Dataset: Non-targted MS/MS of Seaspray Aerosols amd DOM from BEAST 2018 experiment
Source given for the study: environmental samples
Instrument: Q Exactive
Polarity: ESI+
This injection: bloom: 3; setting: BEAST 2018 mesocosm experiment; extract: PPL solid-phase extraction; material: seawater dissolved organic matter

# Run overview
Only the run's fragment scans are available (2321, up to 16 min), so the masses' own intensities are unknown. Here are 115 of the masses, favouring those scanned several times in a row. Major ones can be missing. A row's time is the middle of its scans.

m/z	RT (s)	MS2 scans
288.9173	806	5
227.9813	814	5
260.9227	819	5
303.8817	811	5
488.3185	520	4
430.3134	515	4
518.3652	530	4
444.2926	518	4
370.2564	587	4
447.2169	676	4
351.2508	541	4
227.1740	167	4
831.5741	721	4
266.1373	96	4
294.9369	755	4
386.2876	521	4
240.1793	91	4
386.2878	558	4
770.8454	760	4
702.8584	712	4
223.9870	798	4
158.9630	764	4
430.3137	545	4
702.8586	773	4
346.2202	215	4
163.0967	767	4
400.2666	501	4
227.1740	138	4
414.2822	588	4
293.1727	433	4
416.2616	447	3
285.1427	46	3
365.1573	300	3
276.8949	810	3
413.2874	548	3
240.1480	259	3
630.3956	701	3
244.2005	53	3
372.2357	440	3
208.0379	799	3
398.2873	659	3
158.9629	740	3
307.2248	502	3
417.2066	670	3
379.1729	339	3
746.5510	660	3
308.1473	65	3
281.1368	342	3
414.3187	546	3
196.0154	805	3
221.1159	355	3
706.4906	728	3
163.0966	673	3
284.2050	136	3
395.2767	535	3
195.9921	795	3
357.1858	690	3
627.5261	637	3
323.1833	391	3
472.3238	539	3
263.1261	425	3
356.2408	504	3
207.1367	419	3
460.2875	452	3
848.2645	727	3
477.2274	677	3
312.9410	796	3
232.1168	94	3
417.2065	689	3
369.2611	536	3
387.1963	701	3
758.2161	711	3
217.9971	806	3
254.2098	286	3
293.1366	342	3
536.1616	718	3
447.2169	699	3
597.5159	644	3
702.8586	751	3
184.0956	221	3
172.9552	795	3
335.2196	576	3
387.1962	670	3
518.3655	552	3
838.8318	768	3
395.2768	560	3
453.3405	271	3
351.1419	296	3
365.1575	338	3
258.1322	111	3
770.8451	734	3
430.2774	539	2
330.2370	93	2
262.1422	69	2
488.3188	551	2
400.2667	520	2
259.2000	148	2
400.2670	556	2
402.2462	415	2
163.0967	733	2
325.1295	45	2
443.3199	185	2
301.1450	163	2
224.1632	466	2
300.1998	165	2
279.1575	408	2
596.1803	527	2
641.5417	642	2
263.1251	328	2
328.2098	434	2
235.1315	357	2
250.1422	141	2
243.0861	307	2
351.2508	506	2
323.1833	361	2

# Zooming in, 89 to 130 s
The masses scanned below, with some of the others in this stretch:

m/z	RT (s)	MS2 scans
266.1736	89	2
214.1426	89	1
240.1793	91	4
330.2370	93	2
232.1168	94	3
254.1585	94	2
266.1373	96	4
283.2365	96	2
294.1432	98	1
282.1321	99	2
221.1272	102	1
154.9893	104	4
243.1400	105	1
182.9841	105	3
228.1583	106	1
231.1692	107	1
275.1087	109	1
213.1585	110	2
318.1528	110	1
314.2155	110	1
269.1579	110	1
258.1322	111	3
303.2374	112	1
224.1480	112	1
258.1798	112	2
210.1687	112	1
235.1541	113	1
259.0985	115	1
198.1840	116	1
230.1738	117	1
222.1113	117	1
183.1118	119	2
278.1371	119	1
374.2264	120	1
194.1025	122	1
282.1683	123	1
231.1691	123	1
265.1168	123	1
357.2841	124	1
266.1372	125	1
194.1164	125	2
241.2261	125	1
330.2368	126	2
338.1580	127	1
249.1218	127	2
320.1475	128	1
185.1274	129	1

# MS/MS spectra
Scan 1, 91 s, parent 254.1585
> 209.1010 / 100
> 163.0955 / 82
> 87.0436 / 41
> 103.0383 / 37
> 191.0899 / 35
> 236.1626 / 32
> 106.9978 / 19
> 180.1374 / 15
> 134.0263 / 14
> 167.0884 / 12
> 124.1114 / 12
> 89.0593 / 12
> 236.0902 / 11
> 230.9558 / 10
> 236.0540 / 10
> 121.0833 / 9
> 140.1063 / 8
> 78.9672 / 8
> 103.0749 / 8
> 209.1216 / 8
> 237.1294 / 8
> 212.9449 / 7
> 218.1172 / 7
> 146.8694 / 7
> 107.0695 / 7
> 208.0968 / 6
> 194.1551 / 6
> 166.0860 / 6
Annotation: Ion C10H24NO6+, likely [M+NH4]+ of C10H20O6; structure open. (p = 0.80).
Fragment ions: 87.0436 C4H7O2+; 89.0593 C4H9O2+; 103.0383 C4H7O3+; 103.0749 C5H11O2+; 106.9978 C2H3O5+; 107.0695 C4H11O3+; 163.0955 C7H15O4+ (loss of C3H9NO2); 166.0860 C9H12NO2+; 191.0899 C8H15O5+; 209.1010 C8H17O6+ (loss of C2H7N)

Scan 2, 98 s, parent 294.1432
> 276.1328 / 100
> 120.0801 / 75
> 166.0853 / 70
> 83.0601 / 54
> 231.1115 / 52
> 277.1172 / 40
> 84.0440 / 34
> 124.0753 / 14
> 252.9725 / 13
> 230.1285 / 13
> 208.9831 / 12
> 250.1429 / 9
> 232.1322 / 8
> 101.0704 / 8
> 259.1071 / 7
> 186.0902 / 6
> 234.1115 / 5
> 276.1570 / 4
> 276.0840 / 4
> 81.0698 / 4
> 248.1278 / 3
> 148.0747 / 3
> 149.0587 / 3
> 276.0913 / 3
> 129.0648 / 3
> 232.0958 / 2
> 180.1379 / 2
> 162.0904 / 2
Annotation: [M+H]+ of C14H19N3O4; a weak lead is Gln-Phe, NC(=O)CCC(N)C(=O)NC(Cc1ccccc1)C(=O)O or something close to it. (p = 0.67). Likely class: Carboxylic acids and derivatives.
Fragment ions: 83.0601 C4H7N2+; 84.0440 C4H6NO+; 101.0704 C4H9N2O+; 120.0801 C8H10N+; 124.0753 C7H10NO+; 166.0853 C9H12NO2+; 186.0902 C12H12NO+; 231.1115 C13H15N2O2+ (loss of CH5NO2); 234.1115 C13H16NO3+ (loss of CH4N2O); 276.1328 C14H18N3O3+ (loss of H2O); 277.1172 C14H17N2O4+ (loss of NH3)

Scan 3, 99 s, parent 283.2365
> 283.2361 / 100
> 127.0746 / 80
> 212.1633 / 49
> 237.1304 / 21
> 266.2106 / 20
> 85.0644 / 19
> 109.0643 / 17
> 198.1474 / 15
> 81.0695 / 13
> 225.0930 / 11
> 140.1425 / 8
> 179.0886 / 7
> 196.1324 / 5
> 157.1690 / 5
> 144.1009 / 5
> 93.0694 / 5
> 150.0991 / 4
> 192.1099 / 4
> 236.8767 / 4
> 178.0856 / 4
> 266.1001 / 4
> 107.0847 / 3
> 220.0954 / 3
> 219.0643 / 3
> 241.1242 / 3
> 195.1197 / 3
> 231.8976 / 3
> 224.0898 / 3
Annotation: Tentative composition C16H31N2O2+. (p = 0.83).
Fragment ions: 81.0695 C6H9+; 85.0644 C5H9O+; 93.0694 C7H9+; 107.0847 C8H11+; 109.0643 C7H9O+; 127.0746 C7H11O2+; 140.1425 C9H18N+; 144.1009 C7H14NO2+; 157.1690 C9H21N2+; 196.1324 C11H18NO2+ (loss of C5H13N); 198.1474 C11H20NO2+ (loss of C5H11N); 212.1633 C12H22NO2+ (loss of C4H9N); 266.2106 C16H28NO2+ (loss of NH3); 283.2361 precursor

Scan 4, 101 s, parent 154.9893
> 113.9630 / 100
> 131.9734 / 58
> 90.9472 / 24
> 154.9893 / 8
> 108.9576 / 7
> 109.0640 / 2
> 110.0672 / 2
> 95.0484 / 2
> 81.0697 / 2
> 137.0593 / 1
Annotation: Reads as inorganic or metal-containing ion. (p = 0.80)

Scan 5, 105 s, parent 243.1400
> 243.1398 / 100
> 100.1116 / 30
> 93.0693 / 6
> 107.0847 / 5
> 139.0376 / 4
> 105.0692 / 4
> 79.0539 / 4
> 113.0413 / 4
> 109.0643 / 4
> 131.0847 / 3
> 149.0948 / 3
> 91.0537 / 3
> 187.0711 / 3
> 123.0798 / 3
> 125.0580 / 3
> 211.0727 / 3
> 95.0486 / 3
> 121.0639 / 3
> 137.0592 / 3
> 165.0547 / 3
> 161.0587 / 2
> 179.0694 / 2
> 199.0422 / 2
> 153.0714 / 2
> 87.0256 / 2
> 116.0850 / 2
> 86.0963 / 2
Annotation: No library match. Formula: undetermined. Small ions: 123.0798 C8H11O+, 109.0643 C7H9O+, 107.0847 C8H11+, 95.0486 C6H7O+, 93.0693 C7H9+, 79.0539 C6H7+.

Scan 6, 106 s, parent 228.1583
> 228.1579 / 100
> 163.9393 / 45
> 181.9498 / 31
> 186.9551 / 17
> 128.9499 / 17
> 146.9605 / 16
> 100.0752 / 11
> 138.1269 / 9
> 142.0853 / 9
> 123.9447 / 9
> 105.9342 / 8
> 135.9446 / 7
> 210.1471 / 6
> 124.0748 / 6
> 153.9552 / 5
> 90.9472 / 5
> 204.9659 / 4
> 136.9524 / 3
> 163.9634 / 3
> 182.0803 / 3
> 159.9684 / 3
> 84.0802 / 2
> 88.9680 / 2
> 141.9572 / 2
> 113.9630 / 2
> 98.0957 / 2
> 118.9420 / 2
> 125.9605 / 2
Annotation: Tentative composition C12H22NO3+. The call may need more than this one scan.

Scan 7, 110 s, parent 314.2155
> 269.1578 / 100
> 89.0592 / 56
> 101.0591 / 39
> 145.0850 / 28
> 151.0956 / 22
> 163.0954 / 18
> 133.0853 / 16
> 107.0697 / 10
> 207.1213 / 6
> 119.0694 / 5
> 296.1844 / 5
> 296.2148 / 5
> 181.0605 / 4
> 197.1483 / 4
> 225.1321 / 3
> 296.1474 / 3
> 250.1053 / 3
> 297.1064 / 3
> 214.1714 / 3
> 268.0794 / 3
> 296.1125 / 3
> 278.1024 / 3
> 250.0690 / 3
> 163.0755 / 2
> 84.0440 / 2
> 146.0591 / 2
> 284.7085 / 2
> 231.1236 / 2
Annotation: Ion C13H32NO7+, likely [M+NH4]+ of C13H28O7; structure open. (p = 0.85).
Fragment ions: 89.0592 C4H9O2+; 101.0591 C5H9O2+; 107.0697 C4H11O3+; 119.0694 C5H11O3+; 133.0853 C6H13O3+; 145.0850 C7H13O3+; 151.0956 C6H15O4+; 163.0954 C7H15O4+; 269.1578 C11H25O7+ (loss of C2H7N)

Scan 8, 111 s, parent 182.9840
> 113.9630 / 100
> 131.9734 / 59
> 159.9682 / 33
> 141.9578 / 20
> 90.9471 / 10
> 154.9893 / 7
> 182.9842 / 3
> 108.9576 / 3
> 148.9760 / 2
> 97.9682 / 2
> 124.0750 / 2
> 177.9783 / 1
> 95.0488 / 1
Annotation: Reads as inorganic or metal-containing ion. (p = 0.80)

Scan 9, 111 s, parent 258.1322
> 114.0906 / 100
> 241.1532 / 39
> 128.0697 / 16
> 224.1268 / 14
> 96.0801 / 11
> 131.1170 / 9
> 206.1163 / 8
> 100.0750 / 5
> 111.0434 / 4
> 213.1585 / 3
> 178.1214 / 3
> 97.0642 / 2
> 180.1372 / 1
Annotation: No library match. Formula: undetermined. Neutral losses: C6H10O5 to 96.0801. Small ions: 128.0697 C6H10NO2+, 114.0906 C6H12NO+, 100.0750 C5H10NO+, 96.0801 C6H10N+.

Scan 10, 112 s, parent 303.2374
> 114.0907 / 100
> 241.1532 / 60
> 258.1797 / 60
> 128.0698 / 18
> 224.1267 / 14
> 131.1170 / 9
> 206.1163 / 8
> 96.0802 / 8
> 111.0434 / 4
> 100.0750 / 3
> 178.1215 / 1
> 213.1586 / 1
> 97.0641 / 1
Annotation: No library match. Formula candidates: C14H31N4O3+ 0.21. Neutral losses: C2H7N to 258.1797. Small ions: 131.1170 C6H15N2O+, 128.0698 C6H10NO2+, 114.0907 C6H12NO+, 96.0802 C6H10N+.

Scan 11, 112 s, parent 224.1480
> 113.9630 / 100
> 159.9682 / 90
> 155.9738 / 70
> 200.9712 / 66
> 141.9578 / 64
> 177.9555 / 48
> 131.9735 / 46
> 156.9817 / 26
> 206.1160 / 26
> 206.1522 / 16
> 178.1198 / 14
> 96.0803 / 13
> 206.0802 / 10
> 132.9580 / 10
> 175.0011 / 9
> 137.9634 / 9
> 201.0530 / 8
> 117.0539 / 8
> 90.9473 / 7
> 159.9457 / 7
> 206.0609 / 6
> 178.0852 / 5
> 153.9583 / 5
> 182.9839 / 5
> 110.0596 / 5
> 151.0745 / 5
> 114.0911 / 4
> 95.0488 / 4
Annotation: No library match. Formula: undetermined. Small ions: 96.0803 C6H10N+.

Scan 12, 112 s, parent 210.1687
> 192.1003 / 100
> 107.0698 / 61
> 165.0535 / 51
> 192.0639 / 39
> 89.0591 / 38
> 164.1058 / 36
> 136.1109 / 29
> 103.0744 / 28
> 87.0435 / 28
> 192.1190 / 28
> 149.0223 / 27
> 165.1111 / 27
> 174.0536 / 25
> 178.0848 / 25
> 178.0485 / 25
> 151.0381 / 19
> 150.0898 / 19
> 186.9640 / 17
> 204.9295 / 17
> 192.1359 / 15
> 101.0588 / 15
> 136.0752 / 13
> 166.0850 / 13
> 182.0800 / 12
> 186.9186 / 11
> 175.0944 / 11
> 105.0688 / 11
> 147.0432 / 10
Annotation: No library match. Formula: undetermined. Neutral losses: C2H7N to 165.1111. Small ions: 165.1111 C7H17O4+, 107.0698 C4H11O3+.

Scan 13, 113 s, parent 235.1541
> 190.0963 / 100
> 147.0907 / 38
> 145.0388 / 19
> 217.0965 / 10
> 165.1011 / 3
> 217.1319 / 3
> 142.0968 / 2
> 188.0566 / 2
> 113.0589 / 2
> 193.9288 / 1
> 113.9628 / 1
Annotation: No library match. Formula candidates: C12H19N4O+ 0.28. Neutral losses: C2H7N to 190.0963. Small ions: 147.0907 C9H11N2+.

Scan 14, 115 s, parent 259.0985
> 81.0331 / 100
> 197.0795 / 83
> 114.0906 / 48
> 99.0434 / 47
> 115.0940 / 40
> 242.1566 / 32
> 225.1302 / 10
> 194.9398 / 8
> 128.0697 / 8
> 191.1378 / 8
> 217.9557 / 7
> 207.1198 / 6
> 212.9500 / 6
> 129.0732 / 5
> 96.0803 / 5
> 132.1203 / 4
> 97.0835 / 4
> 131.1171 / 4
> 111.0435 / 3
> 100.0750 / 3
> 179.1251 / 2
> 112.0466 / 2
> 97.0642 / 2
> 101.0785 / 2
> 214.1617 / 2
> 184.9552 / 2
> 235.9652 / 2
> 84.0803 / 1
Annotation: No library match. Formula: undetermined. Small ions: 99.0434 C5H7O2+, 81.0331 C5H5O+.

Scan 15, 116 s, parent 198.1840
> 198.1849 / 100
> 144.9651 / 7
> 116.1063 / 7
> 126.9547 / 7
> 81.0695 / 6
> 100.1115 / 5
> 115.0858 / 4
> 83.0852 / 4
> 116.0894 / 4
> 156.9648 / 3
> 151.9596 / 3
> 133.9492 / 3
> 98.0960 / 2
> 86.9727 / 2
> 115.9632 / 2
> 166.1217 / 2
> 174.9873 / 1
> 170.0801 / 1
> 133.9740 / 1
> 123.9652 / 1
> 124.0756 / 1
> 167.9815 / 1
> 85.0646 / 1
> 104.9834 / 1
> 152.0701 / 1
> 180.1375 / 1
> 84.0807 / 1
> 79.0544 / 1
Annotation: Ion C12H24NO+, likely [M+H]+ of C12H23NO; structure open.

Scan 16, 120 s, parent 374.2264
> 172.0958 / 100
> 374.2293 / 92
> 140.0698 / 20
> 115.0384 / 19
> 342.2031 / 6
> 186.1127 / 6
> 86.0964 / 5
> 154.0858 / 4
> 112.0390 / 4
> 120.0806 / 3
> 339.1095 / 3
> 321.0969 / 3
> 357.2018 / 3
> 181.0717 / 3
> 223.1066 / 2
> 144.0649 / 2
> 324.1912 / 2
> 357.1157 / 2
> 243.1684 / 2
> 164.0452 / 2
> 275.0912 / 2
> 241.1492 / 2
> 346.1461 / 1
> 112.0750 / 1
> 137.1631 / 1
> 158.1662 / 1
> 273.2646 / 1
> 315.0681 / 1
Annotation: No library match. Formula candidates: C17H32N3O6+ 0.59. If right, neutral C17H31N3O6, [M+H]+. Assuming C17H32N3O6+: fragment formulas: 172.0958 C8H14NO3+, 154.0858 C8H12NO2+, 140.0698 C7H10NO2+, 115.0384 C5H7O3+, 86.0964 C5H12N+.

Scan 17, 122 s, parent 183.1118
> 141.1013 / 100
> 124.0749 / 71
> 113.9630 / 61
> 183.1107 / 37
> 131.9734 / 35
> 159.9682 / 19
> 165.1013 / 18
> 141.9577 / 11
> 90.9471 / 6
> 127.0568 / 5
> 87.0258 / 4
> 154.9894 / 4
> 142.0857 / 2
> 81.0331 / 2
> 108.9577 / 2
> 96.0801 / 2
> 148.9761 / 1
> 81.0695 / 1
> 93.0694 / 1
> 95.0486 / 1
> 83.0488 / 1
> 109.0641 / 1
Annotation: Ion C9H15N2O2+, likely [M+H]+ of C9H14N2O2; structure open. (p = 0.77).
Fragment ions: 124.0749 C7H10NO+ (loss of C2H5NO); 141.1013 C7H13N2O+ (loss of C2H2O); 165.1013 C9H13N2O+ (loss of H2O); 183.1107 precursor

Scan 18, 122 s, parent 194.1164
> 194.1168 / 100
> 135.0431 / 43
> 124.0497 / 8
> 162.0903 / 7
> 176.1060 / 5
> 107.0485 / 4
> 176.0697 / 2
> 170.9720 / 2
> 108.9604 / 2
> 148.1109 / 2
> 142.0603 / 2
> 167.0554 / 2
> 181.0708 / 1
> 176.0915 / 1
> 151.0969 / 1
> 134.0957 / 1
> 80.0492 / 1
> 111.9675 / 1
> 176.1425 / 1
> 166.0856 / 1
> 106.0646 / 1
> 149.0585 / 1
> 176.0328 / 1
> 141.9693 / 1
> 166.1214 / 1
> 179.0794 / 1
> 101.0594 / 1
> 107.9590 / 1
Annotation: Ion C11H16NO2+, likely [M+H]+ of C11H15NO2; structure open. (p = 0.74).
Fragment ions: 107.0485 C7H7O+ (loss of C4H9NO); 135.0431 C8H7O2+ (loss of C3H9N); 162.0903 C10H12NO+ (loss of CH4O); 176.1060 C11H14NO+ (loss of H2O); 194.1168 precursor

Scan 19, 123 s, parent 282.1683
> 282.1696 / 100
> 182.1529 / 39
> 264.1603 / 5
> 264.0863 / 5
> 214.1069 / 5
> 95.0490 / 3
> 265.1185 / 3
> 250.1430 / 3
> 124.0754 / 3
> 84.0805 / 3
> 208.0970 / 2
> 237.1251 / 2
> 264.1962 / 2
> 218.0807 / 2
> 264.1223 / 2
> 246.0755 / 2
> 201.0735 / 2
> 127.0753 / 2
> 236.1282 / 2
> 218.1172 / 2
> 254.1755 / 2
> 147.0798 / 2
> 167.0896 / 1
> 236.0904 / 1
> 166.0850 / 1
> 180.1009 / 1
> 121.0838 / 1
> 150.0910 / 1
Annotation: Ion C15H24NO4+, likely [M+H]+ of C15H23NO4; structure open. A better scan would help confirm this. (p = 0.78).
Fragment ions: 84.0805 C5H10N+; 95.0490 C6H7O+; 124.0754 C7H10NO+; 127.0753 C7H11O2+; 182.1529 C11H20NO+; 214.1069 C10H16NO4+ (loss of C5H8); 250.1430 C14H20NO3+ (loss of CH4O); 282.1696 precursor

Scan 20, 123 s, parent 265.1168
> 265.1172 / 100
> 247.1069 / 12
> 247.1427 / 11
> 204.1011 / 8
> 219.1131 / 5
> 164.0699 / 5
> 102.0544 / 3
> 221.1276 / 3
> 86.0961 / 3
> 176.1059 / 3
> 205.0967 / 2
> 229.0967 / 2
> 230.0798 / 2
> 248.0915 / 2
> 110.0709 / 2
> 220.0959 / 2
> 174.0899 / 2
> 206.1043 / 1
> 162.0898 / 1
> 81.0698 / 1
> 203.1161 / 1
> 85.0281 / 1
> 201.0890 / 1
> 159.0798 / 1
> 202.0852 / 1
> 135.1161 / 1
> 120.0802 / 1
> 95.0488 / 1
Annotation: Ion C13H17N2O4+, likely [M+H]+ of C13H16N2O4; structure open. (p = 0.71).
Candidates for C13H16N2O4 [M+H]+, with the chance of each: Phenylacetylglutamine, NC(=O)CCC(NC(=O)Cc1ccccc1)C(=O)O (29%); none of these (71%)
Fragment ions: 81.0698 C6H9+; 85.0281 C4H5O2+; 86.0961 C5H12N+; 95.0488 C6H7O+; 102.0544 C4H8NO2+; 120.0802 C8H10N+; 135.1161 C10H15+; 159.0798 C11H11O+; 162.0898 C10H12NO+; 164.0699 C9H10NO2+; 174.0899 C11H12NO+ (loss of C2H5NO3); 176.1059 C11H14NO+ (loss of C2H3NO3); 202.0852 C12H12NO2+ (loss of CH5NO2); 203.1161 C12H15N2O+ (loss of CH2O3); 204.1011 C12H14NO2+ (loss of CH3NO2); 205.0967 C11H13N2O2+ (loss of C2H4O2); 220.0959 C12H14NO3+ (loss of CH3NO); 221.1276 C12H17N2O2+ (loss of CO2); 230.0798 C13H12NO3+ (loss of H2O + NH3); 247.1069 C13H15N2O3+ (loss of H2O); 265.1172 precursor

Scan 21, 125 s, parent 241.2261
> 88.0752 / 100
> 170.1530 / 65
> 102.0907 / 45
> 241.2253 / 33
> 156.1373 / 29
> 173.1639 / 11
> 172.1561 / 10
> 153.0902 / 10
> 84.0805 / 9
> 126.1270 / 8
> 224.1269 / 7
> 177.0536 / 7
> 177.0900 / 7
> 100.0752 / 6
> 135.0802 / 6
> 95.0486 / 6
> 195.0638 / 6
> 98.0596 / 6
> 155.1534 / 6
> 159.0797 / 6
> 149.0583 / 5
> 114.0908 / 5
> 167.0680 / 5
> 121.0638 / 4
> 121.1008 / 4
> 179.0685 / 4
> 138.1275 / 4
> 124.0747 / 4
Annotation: Tentative composition C14H29N2O+. A better scan would help confirm this. (p = 0.89).
Fragment ions: 84.0805 C5H10N+; 88.0752 C4H10NO+; 95.0486 C6H7O+; 98.0596 C5H8NO+; 100.0752 C5H10NO+; 102.0907 C5H12NO+; 114.0908 C6H12NO+; 121.0638 C8H9O+; 121.1008 C9H13+; 126.1270 C8H16N+; 138.1275 C9H16N+; 155.1534 C9H19N2+ (loss of C5H10O); 156.1373 C9H18NO+ (loss of C5H11N); 170.1530 C10H20NO+ (loss of C4H9N); 173.1639 C9H21N2O+ (loss of C5H8); 241.2253 precursor

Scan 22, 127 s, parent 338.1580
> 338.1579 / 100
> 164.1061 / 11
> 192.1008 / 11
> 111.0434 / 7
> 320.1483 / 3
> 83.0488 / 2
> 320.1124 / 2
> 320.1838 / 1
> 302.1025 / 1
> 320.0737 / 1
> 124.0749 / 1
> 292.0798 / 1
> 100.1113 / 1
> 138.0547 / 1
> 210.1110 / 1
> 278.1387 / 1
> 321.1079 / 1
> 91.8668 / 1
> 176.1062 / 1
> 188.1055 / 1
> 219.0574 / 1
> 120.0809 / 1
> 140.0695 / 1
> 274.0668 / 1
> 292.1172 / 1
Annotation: Tentative composition C17H24NO6+. (p = 0.68).
Fragment ions: 83.0488 C5H7O+; 100.1113 C6H14N+; 111.0434 C6H7O2+; 120.0809 C8H10N+; 124.0749 C7H10NO+; 138.0547 C7H8NO2+; 140.0695 C7H10NO2+; 164.1061 C10H14NO+; 176.1062 C11H14NO+; 188.1055 C12H14NO+; 192.1008 C11H14NO2+; 210.1110 C11H16NO3+; 338.1579 precursor

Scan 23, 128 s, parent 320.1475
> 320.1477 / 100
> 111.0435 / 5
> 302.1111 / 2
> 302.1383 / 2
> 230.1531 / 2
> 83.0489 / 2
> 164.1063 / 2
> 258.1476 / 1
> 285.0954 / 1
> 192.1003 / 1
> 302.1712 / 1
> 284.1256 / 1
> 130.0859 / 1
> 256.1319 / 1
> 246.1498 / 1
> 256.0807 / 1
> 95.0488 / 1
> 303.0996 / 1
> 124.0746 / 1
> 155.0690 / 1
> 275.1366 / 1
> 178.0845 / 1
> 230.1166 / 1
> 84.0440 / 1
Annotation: Tentative composition C17H22NO5+. (p = 0.63).
Candidates for C17H21NO5 [M+H]+, with the chance of each: C=C1CC(C2CCC3N2C(=O)CCC32CC(C)C(=O)O2)OC1=O (7%); COC1=C(C)C(=O)OC12C(=O)CC1CCCCN3C(=O)CCC132 (5%); Microansamycin A, CC1CC(O)C2CCC3CC(=O)C=C4NC(=O)C(C)(C1=O)C43O2 (3%); none of these (85%)
Fragment ions: 83.0489 C5H7O+; 84.0440 C4H6NO+; 95.0488 C6H7O+; 111.0435 C6H7O2+; 124.0746 C7H10NO+; 130.0859 C6H12NO2+; 155.0690 C8H11O3+; 164.1063 C10H14NO+; 178.0845 C10H12NO2+; 192.1003 C11H14NO2+; 230.1166 C14H16NO2+ (loss of C3H6O3); 230.1531 C15H20NO+ (loss of C2H2O4); 256.1319 C16H18NO2+ (loss of CH2O2 + H2O); 258.1476 C16H20NO2+ (loss of CH2O3); 284.1256 C17H18NO3+ (loss of 2 H2O); 320.1477 precursor

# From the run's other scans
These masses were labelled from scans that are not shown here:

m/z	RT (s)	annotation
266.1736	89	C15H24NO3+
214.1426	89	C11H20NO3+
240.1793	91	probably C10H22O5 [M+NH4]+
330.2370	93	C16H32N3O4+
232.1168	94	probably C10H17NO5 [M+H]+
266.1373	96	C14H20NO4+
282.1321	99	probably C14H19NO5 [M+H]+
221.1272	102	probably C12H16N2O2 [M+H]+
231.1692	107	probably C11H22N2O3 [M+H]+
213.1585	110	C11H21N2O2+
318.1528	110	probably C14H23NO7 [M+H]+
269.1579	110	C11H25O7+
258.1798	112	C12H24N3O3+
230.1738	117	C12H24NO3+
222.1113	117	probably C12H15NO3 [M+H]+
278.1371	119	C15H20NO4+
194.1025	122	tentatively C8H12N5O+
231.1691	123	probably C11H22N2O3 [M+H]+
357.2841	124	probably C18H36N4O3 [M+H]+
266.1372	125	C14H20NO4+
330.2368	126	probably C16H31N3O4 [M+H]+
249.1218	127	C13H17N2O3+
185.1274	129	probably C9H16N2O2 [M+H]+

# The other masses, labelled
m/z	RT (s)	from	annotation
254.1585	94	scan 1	probably C10H20O6 [M+NH4]+
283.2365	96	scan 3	tentatively C16H31N2O2+
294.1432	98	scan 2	tentatively Gln-Phe or an isomer, C14H19N3O4 [M+H]+
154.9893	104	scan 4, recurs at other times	probably an inorganic or metal-containing ion (perhaps background, or a peak's tail)
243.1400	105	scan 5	unassigned
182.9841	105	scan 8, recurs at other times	probably an inorganic or metal-containing ion (perhaps background, or a peak's tail)
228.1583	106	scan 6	tentatively C12H22NO3+
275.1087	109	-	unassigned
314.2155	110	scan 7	probably C13H28O7 [M+NH4]+
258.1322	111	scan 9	unassigned
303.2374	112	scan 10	unassigned
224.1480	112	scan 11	unassigned
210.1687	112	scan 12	unassigned
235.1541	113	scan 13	unassigned
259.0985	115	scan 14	unassigned
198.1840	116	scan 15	probably C12H23NO [M+H]+
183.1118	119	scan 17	probably C9H14N2O2 [M+H]+
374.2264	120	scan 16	unassigned
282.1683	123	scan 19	probably C15H23NO4 [M+H]+
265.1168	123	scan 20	probably C13H16N2O4 [M+H]+
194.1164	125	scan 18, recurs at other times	probably C11H15NO2 [M+H]+ (perhaps background, or a peak's tail)
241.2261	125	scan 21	tentatively C14H29N2O+
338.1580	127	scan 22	tentatively C17H24NO6+
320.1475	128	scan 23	tentatively C17H22NO5+